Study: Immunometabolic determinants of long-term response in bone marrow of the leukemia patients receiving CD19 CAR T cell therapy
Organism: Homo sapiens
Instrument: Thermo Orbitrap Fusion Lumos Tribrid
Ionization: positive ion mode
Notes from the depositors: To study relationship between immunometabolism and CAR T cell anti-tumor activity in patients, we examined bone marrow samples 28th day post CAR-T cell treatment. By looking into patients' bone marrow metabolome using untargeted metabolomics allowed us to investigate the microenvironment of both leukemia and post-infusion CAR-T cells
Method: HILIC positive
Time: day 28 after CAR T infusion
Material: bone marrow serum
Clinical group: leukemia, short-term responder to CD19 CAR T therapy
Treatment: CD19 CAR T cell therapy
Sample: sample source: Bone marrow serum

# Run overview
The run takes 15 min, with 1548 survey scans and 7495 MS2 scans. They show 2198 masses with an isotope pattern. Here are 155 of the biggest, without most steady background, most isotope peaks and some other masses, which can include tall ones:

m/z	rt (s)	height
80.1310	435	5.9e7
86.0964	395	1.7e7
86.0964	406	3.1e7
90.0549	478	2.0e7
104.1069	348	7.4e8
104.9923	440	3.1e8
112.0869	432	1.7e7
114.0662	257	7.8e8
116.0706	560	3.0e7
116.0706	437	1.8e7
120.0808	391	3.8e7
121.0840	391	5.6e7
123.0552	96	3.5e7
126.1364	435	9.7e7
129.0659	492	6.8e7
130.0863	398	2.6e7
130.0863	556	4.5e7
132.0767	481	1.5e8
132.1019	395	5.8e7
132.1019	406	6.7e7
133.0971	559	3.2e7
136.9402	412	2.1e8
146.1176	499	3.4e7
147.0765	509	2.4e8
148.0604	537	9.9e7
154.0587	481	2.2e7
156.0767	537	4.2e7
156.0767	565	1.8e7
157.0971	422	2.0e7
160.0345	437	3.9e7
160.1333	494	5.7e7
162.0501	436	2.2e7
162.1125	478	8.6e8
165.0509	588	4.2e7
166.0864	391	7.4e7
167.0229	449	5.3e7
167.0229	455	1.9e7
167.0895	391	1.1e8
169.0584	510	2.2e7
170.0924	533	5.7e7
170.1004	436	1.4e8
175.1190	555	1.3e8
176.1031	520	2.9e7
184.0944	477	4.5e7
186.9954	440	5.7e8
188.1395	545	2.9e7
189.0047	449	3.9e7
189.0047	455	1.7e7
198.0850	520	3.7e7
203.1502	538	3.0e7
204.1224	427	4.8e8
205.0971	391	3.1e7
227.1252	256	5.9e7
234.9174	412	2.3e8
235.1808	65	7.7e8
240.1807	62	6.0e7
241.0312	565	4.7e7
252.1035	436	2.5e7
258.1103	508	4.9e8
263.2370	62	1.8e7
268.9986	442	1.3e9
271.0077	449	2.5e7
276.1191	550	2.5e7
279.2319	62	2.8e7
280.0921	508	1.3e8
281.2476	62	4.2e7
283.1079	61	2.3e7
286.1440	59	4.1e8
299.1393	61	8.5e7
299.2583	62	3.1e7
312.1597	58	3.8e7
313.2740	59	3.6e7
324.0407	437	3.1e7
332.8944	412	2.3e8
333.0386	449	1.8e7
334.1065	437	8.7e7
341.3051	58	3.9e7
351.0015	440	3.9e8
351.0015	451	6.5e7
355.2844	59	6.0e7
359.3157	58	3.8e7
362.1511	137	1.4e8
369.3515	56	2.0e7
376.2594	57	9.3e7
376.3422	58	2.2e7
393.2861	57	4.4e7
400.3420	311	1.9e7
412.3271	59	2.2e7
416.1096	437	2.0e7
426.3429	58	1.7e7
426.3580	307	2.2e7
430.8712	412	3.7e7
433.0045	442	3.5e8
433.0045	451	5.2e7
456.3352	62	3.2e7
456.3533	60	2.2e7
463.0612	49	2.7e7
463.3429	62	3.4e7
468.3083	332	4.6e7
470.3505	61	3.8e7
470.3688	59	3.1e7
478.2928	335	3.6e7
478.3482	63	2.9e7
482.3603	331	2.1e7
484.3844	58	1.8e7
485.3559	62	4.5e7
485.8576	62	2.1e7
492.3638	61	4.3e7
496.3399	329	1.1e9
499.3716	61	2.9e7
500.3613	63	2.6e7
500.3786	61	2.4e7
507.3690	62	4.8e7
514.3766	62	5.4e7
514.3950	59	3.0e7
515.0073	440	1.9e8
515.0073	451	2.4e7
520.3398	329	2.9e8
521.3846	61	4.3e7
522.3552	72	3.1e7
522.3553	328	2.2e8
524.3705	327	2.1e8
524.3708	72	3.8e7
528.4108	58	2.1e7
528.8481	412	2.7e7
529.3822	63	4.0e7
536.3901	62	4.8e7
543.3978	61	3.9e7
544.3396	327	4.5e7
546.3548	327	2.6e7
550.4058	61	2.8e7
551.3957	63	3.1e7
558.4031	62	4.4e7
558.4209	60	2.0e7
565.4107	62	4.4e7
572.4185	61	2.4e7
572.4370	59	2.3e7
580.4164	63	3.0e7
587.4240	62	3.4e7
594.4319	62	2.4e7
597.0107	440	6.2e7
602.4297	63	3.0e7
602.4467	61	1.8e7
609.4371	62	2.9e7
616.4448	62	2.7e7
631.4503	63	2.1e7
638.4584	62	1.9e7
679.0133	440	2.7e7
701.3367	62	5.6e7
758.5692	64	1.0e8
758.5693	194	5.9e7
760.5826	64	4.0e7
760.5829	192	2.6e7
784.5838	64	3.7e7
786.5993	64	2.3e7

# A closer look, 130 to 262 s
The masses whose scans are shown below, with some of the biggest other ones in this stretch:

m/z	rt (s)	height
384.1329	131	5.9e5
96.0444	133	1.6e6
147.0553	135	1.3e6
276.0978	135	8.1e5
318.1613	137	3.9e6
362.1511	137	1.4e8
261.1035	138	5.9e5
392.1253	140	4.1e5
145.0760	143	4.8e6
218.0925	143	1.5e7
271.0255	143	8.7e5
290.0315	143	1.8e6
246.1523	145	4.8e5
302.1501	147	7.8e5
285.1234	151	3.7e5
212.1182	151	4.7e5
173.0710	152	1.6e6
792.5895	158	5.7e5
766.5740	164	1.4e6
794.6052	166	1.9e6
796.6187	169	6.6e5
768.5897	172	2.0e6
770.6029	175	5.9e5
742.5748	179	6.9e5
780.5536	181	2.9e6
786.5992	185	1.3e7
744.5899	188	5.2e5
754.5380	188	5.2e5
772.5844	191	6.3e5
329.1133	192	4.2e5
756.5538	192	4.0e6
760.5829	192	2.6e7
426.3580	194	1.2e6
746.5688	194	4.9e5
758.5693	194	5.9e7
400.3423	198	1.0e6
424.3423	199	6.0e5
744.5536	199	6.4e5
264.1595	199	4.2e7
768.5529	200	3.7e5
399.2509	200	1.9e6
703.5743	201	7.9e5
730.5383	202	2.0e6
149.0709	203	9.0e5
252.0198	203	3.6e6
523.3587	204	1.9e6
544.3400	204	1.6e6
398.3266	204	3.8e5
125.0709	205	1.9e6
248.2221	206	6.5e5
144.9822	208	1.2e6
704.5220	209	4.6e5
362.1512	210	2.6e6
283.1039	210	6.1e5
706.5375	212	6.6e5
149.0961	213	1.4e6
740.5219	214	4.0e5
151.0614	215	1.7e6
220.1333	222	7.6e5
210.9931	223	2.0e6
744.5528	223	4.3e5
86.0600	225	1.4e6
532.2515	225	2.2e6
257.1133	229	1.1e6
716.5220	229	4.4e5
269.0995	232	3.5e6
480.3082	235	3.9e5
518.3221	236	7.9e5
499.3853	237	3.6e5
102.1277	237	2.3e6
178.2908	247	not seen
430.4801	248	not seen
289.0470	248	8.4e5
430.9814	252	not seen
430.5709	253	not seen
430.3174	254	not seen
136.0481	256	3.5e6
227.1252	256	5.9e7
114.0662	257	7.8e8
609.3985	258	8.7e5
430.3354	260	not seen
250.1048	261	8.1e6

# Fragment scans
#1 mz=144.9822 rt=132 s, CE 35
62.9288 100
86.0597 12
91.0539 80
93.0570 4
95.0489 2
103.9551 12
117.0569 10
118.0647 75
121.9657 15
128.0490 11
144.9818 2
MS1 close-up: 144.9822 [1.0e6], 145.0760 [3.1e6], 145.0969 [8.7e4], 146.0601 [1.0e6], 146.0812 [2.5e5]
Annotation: Unknown. The spectrum may be mixed.

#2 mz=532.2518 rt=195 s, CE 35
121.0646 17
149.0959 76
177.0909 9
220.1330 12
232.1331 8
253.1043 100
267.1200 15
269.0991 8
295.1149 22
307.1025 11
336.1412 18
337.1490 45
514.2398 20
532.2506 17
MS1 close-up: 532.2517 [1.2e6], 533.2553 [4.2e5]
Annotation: Precursor loses H2O to 514.2398. Candidate ion formulas, none certain: C26H39NNaO9+, score 0.78. If right, neutral C26H39NO9, [M+Na]+. Assuming C26H39NNaO9+: peaks explained: 514.2398 C26H37NNaO8+, 337.1490 C14H25O9+, 336.1412 C15H23NNaO6+, 295.1149 C13H20NaO6+, 269.0991 C11H18NaO6+, 267.1200 C12H20NaO5+, 253.1043 C11H18NaO5+, 232.1331 C14H18NO2+, 220.1330 C13H18NO2+, 177.0909 C11H13O2+, 149.0959 C10H13O+, 121.0646 C8H9O+.

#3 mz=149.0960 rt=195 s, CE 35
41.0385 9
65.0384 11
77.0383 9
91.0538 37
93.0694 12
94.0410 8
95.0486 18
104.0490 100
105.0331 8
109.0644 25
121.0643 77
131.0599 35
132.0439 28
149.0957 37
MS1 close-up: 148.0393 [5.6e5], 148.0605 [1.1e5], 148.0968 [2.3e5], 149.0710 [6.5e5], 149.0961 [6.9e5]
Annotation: Ion formula C10H13O+; adduct and structure open. (p = 1.00).
Fragment ions:
- 41.0385 C3H5+ loss of C7H8O
- 65.0384 C5H5+ loss of C5H8O
- 77.0383 C6H5+ loss of C4H8O
- 91.0538 C7H7+ loss of C3H6O
- 93.0694 C7H9+ loss of C3H4O
- 95.0486 C6H7O+ loss of C4H6
- 105.0331 C7H5O+ loss of C3H8
- 109.0644 C7H9O+ loss of C3H4
- 121.0643 C8H9O+ loss of C2H4
- 149.0957 C10H13O+ (precursor)
Possible structures for C10H12O [M+H]+ (probability):
- Anethole, CC=Cc1ccc(OC)cc1, p=29%
- not listed, p=71%

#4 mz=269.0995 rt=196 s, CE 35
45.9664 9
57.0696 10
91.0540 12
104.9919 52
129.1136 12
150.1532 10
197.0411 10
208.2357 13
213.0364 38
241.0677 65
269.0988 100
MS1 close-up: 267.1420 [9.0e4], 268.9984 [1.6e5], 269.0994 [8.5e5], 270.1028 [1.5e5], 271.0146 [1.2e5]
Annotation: Tentatively 2,4-Diethyl-thioxanthen-9-one, CCc1cc(CC)c2sc3ccccc3c(=O)c2c1 (C17H16OS, [M+H]+). This scan alone may not settle the call. (p = 0.50).
Fragment ions:
- 57.0696 C4H9+
- 91.0540 C7H7+ loss of C10H10OS
- 197.0411 C13H9S+ loss of C4H8O
- 213.0364 C13H9OS+ loss of C4H8
- 241.0677 C15H13OS+ loss of C2H4
- 269.0988 C17H17OS+ (precursor)
Possible structures for C17H16OS [M+H]+ (probability):
- 2,4-Diethyl-thioxanthen-9-one, CCc1cc(CC)c2sc3ccccc3c(=O)c2c1, p=50%
- 1,2-diethylthioxanthen-9-one, CCc1ccc2sc3ccccc3c(=O)c2c1CC, p=4%
- 2,7-diethylthioxanthen-9-one, CCc1ccc2sc3ccc(CC)cc3c(=O)c2c1, p=3%
- 1,4-diethylthioxanthen-9-one, CCc1ccc(CC)c2c(=O)c3ccccc3sc12, p=3%
- not listed, p=40%

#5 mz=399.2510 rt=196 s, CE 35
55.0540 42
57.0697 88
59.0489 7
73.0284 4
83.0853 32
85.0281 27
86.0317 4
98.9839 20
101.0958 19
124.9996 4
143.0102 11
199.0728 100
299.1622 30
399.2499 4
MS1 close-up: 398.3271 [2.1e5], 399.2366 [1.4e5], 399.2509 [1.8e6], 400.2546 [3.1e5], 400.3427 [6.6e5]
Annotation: Tentatively Tri(butoxyethyl)phosphate, CCCCOCCOP(=O)(OCCOCCCC)OCCOCCCC (C18H39O7P, [M+H]+). (p = 0.54). Likely class: Organic phosphoric acids and derivatives.
Fragment ions:
- 55.0540 C4H7+
- 57.0697 C4H9+
- 59.0489 C3H7O+
- 73.0284 C3H5O2+
- 83.0853 C6H11+
- 85.0281 C4H5O2+
- 98.9839 H4O4P+
- 101.0958 C6H13O+
- 124.9996 C2H6O4P+
- 143.0102 C2H8O5P+
- 199.0728 C6H16O5P+
- 399.2499 C18H40O7P+ (precursor)
Possible structures for C18H39O7P [M+H]+ (probability):
- Tri(butoxyethyl)phosphate, CCCCOCCOP(=O)(OCCOCCCC)OCCOCCCC, p=54%
- not listed, p=46%

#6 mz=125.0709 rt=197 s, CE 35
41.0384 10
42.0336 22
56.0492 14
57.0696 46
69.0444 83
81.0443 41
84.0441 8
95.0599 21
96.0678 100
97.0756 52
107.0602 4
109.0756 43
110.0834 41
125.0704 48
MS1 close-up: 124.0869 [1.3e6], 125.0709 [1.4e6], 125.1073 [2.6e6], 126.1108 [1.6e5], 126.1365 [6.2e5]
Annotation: C6H9N2O+; most likely C6H8N2O as [M+H]+. No structure assigned. (p = 0.82) The spectrum may be mixed.
Fragment ions:
- 41.0384 C3H5+ loss of C3H4N2O
- 42.0336 C2H4N+ loss of C4H5NO
- 56.0492 C3H6N+ loss of C3H3NO
- 57.0696 C4H9+ loss of C2N2O
- 69.0444 C3H5N2+ loss of C3H4O
- 81.0443 C4H5N2+ loss of C2H4O
- 84.0441 C4H6NO+ loss of C2H3N
- 95.0599 C5H7N2+ loss of CH2O
- 97.0756 C5H9N2+ loss of CO
- 125.0704 C6H9N2O+ (precursor)
Possible structures (probability):
- Cn1cnc(CC=O)c1 as [M+H]+, p=9%
- 1-(1H-imidazol-3-ium-3-yl)propan-2-one, CC(=O)C[n+]1cc[nH]c1 as [M+H]+, p=7%
- not listed, p=84%

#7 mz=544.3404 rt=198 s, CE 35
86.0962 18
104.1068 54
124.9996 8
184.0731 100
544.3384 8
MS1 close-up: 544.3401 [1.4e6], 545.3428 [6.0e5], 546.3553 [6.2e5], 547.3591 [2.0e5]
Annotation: Tentatively the lipid LPC 20:4 (C28H50NO7P, [M+H]+). (p = 0.54).
Fragment ions:
- 86.0962 C5H12N+
- 104.1068 C5H14NO+
- 124.9996 C2H6O4P+
- 184.0731 C5H15NO4P+
- 544.3384 C28H51NO7P+ (precursor)

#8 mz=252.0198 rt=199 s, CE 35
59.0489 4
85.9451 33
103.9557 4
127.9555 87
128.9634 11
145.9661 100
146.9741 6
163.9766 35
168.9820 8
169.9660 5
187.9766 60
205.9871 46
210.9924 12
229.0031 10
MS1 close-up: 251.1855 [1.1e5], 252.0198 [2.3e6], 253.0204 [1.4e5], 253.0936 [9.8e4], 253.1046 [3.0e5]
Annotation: Likely inorganic or metal-containing ion. (p = 0.80)

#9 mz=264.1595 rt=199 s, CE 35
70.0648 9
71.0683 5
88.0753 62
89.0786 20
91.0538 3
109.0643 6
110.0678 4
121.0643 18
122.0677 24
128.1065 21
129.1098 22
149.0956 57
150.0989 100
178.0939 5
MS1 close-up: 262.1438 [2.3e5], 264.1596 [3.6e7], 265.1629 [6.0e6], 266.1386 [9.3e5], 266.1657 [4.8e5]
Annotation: C15H22NO3+; most likely C15H21NO3 as [M+H]+. No structure assigned. Some main peaks are unassigned, so the spectrum may be mixed.

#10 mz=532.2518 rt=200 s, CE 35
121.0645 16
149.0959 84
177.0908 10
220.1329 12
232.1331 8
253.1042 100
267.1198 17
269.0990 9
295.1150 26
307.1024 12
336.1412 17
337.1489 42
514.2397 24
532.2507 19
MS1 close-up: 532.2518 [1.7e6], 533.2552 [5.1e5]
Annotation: Precursor loses H2O to 514.2397. Candidate ion formulas, none certain: C26H39NNaO9+, score 0.83. If right, neutral C26H39NO9, [M+Na]+. Assuming C26H39NNaO9+: assigned ions: 514.2397 C26H37NNaO8+, 337.1489 C14H25O9+, 336.1412 C15H23NNaO6+, 295.1150 C13H20NaO6+, 269.0990 C11H18NaO6+, 267.1198 C12H20NaO5+, 253.1042 C11H18NaO5+, 232.1331 C14H18NO2+, 220.1329 C13H18NO2+, 177.0908 C11H13O2+, 149.0959 C10H13O+, 121.0645 C8H9O+.

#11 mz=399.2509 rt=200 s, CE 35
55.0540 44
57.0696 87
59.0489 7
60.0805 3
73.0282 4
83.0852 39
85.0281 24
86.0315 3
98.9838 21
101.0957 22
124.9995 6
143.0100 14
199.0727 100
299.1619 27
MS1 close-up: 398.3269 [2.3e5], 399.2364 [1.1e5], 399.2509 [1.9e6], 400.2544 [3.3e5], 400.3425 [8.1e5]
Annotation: Tentatively Tri(butoxyethyl)phosphate, CCCCOCCOP(=O)(OCCOCCCC)OCCOCCCC (C18H39O7P, [M+H]+). (p = 0.54). Likely class: Organic phosphoric acids and derivatives.
Fragment ions:
- 55.0540 C4H7+
- 57.0696 C4H9+
- 59.0489 C3H7O+
- 83.0852 C6H11+
- 85.0281 C4H5O2+
- 98.9838 H4O4P+
- 101.0957 C6H13O+
- 124.9995 C2H6O4P+
- 143.0100 C2H8O5P+
- 199.0727 C6H16O5P+
Possible structures for C18H39O7P [M+H]+ (probability):
- Tri(butoxyethyl)phosphate, CCCCOCCOP(=O)(OCCOCCCC)OCCOCCCC, p=54%
- not listed, p=46%

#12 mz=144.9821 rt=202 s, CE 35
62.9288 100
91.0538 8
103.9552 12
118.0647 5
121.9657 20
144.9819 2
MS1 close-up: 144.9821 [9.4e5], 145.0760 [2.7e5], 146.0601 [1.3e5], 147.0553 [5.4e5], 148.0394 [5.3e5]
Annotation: Likely inorganic or metal-containing ion. (p = 0.80)

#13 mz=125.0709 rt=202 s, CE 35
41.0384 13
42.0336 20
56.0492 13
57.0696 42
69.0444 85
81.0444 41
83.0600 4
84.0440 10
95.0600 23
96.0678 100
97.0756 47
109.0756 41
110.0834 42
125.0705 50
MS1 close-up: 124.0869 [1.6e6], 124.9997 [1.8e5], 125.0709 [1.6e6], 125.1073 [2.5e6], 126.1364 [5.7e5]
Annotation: C6H9N2O+; most likely C6H8N2O as [M+H]+. No structure assigned. (p = 0.82) The spectrum may be mixed.
Fragment ions:
- 41.0384 C3H5+ loss of C3H4N2O
- 42.0336 C2H4N+ loss of C4H5NO
- 56.0492 C3H6N+ loss of C3H3NO
- 57.0696 C4H9+ loss of C2N2O
- 69.0444 C3H5N2+ loss of C3H4O
- 81.0444 C4H5N2+ loss of C2H4O
- 84.0440 C4H6NO+ loss of C2H3N
- 95.0600 C5H7N2+ loss of CH2O
- 97.0756 C5H9N2+ loss of CO
- 125.0705 C6H9N2O+ (precursor)
Possible structures (probability):
- Cn1cnc(CC=O)c1 as [M+H]+, p=9%
- 1-(1H-imidazol-3-ium-3-yl)propan-2-one, CC(=O)C[n+]1cc[nH]c1 as [M+H]+, p=7%
- not listed, p=84%

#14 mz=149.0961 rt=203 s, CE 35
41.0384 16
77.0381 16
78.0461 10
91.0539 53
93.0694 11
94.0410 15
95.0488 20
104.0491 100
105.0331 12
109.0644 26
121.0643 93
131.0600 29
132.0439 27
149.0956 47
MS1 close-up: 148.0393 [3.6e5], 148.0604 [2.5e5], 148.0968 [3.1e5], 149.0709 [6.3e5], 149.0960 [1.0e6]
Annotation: Ion formula C10H13O+; adduct and structure open. (p = 1.00).
Fragment ions:
- 41.0384 C3H5+ loss of C7H8O
- 77.0381 C6H5+ loss of C4H8O
- 91.0539 C7H7+ loss of C3H6O
- 93.0694 C7H9+ loss of C3H4O
- 94.0410 C6H6O+•
- 95.0488 C6H7O+ loss of C4H6
- 105.0331 C7H5O+ loss of C3H8
- 109.0644 C7H9O+ loss of C3H4
- 121.0643 C8H9O+ loss of C2H4
- 149.0956 C10H13O+ (precursor)
Possible structures for C10H12O [M+H]+ (probability):
- Anethole, CC=Cc1ccc(OC)cc1, p=29%
- not listed, p=71%

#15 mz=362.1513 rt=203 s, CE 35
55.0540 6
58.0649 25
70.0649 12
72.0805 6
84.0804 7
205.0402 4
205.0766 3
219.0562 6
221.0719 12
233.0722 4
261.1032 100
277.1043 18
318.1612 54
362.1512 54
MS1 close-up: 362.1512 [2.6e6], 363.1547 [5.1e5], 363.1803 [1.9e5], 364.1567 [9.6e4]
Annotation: Tentatively Levofloxacin, CC1COc2c(N3CCN(C)CC3)c(F)cc3c(=O)c(C(=O)O)cn1c23 (C18H20FN3O4, [M+H]+). (p = 0.66).
Fragment ions:
- 55.0540 C4H7+
- 58.0649 C3H8N+
- 70.0649 C4H8N+
- 72.0805 C4H10N+
- 84.0804 C5H10N+
- 205.0402 C10H6FN2O2+ loss of C8H15NO2
- 219.0562 C11H8FN2O2+ loss of C7H13NO2
- 221.0719 C11H10FN2O2+ loss of C7H11NO2
- 233.0722 C12H10FN2O2+ loss of C6H11NO2
- 261.1032 C14H14FN2O2+ loss of C4H7NO2
- 277.1043 C13H15N3O4+•
- 362.1512 C18H21FN3O4+ (precursor)
Possible structures for C18H20FN3O4 [M+H]+ (probability):
- Levofloxacin, CC1COc2c(N3CCN(C)CC3)c(F)cc3c(=O)c(C(=O)O)cn1c23, p=66%
- not listed, p=34%

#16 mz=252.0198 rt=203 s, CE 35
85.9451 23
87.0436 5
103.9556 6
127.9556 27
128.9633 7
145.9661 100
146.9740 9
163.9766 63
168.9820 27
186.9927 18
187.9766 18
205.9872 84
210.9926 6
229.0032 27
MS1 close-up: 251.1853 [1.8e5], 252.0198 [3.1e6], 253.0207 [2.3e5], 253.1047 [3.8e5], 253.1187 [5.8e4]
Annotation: Likely inorganic or metal-containing ion. (p = 0.80)

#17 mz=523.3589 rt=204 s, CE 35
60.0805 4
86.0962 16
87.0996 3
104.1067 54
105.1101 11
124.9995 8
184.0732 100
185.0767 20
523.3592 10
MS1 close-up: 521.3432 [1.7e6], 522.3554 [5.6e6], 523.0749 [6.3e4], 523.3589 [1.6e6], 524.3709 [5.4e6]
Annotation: Ion formula C26H53NO7P+; adduct and structure open. (p = 0.98) Likely class: Glycerophospholipids. What was isolated is the M+1 isotope of that ion.

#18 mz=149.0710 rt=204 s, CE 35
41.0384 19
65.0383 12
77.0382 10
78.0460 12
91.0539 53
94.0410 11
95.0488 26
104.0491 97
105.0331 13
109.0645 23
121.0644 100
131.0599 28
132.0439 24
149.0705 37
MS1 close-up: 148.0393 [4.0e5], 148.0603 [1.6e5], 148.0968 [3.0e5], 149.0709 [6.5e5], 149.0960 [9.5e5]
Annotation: Ion formula C8H9N2O+; adduct and structure open. (p = 0.99) The spectrum may be mixed.
Fragment ions:
- 41.0384 C3H5+ loss of C5H4N2O
- 65.0383 C5H5+ loss of C3H4N2O
- 77.0382 C6H5+ loss of C2H4N2O
- 78.0460 C6H6+•
- 91.0539 C7H7+ loss of CH2N2O
- 94.0410 C6H6O+•
- 95.0488 C6H7O+ loss of C2H2N2
- 104.0491 C7H6N+ loss of CH3NO
- 105.0331 C7H5O+ loss of CH4N2
- 109.0645 C7H9O+ loss of CN2
- 131.0599 C8H7N2+ loss of H2O
- 132.0439 C8H6NO+ loss of NH3
- 149.0705 C8H9N2O+ (precursor)

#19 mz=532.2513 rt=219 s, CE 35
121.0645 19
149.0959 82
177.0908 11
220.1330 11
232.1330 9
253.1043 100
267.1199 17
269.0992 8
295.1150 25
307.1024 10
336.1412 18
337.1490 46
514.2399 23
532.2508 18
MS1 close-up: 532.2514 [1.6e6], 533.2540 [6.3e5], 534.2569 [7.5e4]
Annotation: Precursor loses H2O to 514.2399. Candidate ion formulas, none certain: C26H39NNaO9+, score 0.82. If right, neutral C26H39NO9, [M+Na]+. Assuming C26H39NNaO9+: assigned ions: 514.2399 C26H37NNaO8+, 337.1490 C14H25O9+, 336.1412 C15H23NNaO6+, 295.1150 C13H20NaO6+, 269.0992 C11H18NaO6+, 267.1199 C12H20NaO5+, 253.1043 C11H18NaO5+, 232.1330 C14H18NO2+, 220.1330 C13H18NO2+, 177.0908 C11H13O2+, 149.0959 C10H13O+, 121.0645 C8H9O+.

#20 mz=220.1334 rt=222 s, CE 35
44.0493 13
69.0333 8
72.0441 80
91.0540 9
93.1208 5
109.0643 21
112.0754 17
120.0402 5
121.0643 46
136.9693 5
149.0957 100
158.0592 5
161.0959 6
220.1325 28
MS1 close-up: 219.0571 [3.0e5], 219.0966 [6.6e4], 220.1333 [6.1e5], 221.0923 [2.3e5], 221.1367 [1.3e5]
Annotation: Ion formula C13H18NO2+; adduct and structure open. (p = 0.98).
Fragment ions:
- 44.0493 C2H6N+ loss of C11H12O2
- 69.0333 C4H5O+ loss of C9H13NO
- 72.0441 C3H6NO+ loss of C10H12O
- 91.0540 C7H7+ loss of C6H11NO2
- 109.0643 C7H9O+ loss of C6H9NO
- 112.0754 C6H10NO+ loss of C7H8O
- 121.0643 C8H9O+ loss of C5H9NO
- 149.0957 C10H13O+ loss of C3H5NO
- 158.0592 C10H8NO+
- 161.0959 C11H13O+ loss of C2H5NO
- 220.1325 C13H18NO2+ (precursor)

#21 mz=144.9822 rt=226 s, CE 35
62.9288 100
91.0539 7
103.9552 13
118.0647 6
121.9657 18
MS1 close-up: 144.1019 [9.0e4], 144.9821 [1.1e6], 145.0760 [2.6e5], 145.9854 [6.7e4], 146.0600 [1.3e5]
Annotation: Likely inorganic or metal-containing ion. (p = 0.80)

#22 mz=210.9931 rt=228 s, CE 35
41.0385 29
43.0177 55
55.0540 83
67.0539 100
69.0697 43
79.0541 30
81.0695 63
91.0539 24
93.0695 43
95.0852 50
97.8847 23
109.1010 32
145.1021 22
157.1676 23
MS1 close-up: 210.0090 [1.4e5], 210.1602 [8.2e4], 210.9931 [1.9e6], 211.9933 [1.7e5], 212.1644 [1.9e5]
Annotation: No confident match or formula.

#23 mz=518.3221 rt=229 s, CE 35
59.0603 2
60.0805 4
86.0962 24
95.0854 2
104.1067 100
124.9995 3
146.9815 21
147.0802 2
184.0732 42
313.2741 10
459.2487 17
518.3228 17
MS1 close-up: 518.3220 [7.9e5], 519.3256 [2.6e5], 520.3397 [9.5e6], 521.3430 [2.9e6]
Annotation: [M+Na]+ of C24H50NO7P. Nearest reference: LPC 16:0; the fit is partial.
Fragment ions:
- 60.0805 C3H10N+
- 86.0962 C5H12N+
- 95.0854 C7H11+
- 104.1067 C5H14NO+
- 146.9815 C2H5NaO4P+
- 518.3228 C24H50NNaO7P+ (precursor)

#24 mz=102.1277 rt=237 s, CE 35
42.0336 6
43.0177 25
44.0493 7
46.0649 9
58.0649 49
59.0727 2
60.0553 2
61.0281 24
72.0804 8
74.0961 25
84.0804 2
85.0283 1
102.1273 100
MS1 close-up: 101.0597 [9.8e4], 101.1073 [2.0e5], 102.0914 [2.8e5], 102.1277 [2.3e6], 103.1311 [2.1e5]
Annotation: C6H16N+; most likely C6H15N as [M+H]+. No structure assigned. (p = 0.90).
Fragment ions:
- 44.0493 C2H6N+ loss of C4H10
- 46.0649 C2H8N+ loss of C4H8
- 58.0649 C3H8N+ loss of C3H8
- 72.0804 C4H10N+ loss of C2H6
- 74.0961 C4H12N+ loss of C2H4
- 102.1273 C6H16N+ (precursor)
Possible structures for C6H15N [M+H]+ (probability):
- Triethylamine, CCN(CC)CC, p=62%
- not listed, p=38%

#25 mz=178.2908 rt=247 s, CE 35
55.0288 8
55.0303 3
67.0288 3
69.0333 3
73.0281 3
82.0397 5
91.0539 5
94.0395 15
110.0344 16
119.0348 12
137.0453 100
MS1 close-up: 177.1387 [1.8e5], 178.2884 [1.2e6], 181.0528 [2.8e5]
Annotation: Not annotated.

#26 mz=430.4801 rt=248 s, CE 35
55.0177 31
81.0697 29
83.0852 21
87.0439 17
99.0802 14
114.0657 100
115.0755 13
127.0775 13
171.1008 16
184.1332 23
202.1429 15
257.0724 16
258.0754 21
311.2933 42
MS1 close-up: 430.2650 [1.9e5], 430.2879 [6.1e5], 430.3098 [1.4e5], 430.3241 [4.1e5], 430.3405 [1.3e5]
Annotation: Small ions: 171.1008 C9H15O3+, 114.0657 C4H8N3O+, 99.0802 C6H11O+, 87.0439 C4H7O2+, 83.0852 C6H11+, 81.0697 C6H9+, 55.0177 C3H3O+.

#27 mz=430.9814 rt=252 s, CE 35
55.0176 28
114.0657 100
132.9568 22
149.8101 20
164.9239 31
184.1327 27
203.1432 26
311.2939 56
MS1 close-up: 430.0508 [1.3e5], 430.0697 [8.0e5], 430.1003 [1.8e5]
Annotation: Small ions: 114.0657 C4H8N3O+, 55.0176 C3H3O+.

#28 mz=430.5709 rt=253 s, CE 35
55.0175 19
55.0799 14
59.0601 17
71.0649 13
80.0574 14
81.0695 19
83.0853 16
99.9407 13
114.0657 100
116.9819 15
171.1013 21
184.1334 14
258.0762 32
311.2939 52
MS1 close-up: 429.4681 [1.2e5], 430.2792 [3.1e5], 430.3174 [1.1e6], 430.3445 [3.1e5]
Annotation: Small ions: 171.1013 C9H15O3+, 114.0657 C4H8N3O+, 83.0853 C6H11+, 81.0695 C6H9+, 59.0601 C2H7N2+, 55.0175 C3H3O+.

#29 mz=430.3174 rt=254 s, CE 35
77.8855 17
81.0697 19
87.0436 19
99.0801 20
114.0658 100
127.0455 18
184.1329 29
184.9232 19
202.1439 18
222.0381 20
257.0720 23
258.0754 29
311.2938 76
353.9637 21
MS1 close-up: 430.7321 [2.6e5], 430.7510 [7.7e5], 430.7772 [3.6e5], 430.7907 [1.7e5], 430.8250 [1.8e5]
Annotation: Small ions: 114.0658 C4H8N3O+, 99.0801 C6H11O+, 87.0436 C4H7O2+, 81.0697 C6H9+. Candidate ion formulas, none certain: C24H40N5O2+, score 0.11.

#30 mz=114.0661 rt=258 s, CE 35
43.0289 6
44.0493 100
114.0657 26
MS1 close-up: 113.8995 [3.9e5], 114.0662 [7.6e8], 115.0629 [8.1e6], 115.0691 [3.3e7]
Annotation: Ion formula C4H8N3O+; adduct and structure open. May be an in-source fragment. (p = 1.00).
Fragment ions:
- 44.0493 C2H6N+ loss of C2H2N2O
- 114.0657 C4H8N3O+ (precursor)

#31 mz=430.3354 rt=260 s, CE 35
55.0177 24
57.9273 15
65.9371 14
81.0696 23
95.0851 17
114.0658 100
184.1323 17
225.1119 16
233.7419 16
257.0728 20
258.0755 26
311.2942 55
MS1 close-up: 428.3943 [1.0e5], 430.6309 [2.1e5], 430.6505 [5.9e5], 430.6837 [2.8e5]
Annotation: Small ions: 114.0658 C4H8N3O+, 95.0851 C7H11+, 81.0696 C6H9+, 55.0177 C3H3O+.

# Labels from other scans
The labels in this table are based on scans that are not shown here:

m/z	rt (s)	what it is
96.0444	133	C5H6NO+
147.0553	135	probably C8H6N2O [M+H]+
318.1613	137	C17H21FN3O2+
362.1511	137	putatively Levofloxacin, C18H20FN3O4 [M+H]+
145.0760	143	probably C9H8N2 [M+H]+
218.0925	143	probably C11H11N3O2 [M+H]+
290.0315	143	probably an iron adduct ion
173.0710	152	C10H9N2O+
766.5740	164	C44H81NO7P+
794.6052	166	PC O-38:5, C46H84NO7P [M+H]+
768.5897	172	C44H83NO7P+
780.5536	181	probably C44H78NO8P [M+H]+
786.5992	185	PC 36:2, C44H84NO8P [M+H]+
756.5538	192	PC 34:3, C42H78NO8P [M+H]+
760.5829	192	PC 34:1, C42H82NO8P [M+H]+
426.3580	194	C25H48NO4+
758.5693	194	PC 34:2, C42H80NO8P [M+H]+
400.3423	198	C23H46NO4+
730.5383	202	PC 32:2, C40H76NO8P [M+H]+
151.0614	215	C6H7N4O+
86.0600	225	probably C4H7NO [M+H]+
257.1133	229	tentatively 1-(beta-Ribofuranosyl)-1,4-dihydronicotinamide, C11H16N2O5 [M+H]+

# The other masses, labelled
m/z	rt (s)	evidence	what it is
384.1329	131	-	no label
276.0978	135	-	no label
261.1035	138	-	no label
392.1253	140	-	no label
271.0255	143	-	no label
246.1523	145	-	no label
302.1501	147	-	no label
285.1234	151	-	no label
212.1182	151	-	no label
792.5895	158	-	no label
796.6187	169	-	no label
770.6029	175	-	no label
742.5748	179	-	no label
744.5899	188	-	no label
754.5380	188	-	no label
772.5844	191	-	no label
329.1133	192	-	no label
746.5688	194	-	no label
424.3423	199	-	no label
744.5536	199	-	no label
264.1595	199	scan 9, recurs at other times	probably C15H21NO3 [M+H]+ (the spectrum may be mixed) (perhaps background, or a peak's tail)
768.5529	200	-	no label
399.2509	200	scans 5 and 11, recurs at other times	tentatively Tri(butoxyethyl)phosphate, C18H39O7P [M+H]+, usually a lab contaminant (perhaps background, or a peak's tail)
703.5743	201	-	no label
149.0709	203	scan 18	C8H9N2O+ (the spectrum may be mixed)
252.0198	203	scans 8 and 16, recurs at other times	probably an inorganic or metal-containing ion (perhaps background, or a peak's tail)
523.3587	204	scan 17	perhaps an isotope peak of C26H53NO7P+
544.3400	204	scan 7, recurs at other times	tentatively LPC 20:4, C28H50NO7P [M+H]+ (perhaps background, or a peak's tail)
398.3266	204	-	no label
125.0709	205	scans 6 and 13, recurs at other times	probably C6H8N2O [M+H]+ (the spectrum may be mixed) (perhaps background, or a peak's tail)
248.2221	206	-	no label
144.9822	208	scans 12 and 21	probably an inorganic or metal-containing ion
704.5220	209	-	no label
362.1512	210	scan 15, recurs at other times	tentatively Levofloxacin, C18H20FN3O4 [M+H]+ (perhaps background, or a peak's tail)
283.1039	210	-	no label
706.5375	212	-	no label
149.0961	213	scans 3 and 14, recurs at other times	C10H13O+ (perhaps background, or a peak's tail)
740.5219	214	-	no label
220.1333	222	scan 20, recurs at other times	C13H18NO2+ (perhaps background, or a peak's tail)
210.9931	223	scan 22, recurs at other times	no label (perhaps background, or a peak's tail)
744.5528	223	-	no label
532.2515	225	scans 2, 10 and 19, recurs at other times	no label (perhaps background, or a peak's tail)
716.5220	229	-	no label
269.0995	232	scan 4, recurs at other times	tentatively 2,4-Diethyl-thioxanthen-9-one, C17H16OS [M+H]+, usually a lab contaminant (perhaps background, or a peak's tail)
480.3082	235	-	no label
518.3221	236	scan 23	tentatively LPC 16:0 or an isomer, C24H50NO7P [M+Na]+
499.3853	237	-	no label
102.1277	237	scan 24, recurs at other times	probably C6H15N [M+H]+ (perhaps background, or a peak's tail)
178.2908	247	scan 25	no label
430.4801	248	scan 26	no label
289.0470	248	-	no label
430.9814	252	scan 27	no label
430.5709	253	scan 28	no label
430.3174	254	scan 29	no label
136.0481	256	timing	probably [M+Na]+ of the molecule that gives 114.0662 (C4H7N3O)
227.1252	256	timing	probably [2M+H]+ of the molecule that gives 114.0662 (C4H7N3O)
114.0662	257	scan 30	C4H8N3O+, which with 136.0481 and 227.1252 fits [M+H]+ of C4H7N3O
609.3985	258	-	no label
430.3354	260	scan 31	no label
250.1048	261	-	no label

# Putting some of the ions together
- At 257 s, 3 masses probably come from one molecule, C4H7N3O: 114.0662 [M+H]+, 136.0481 [M+Na]+ and 227.1252 [2M+H]+.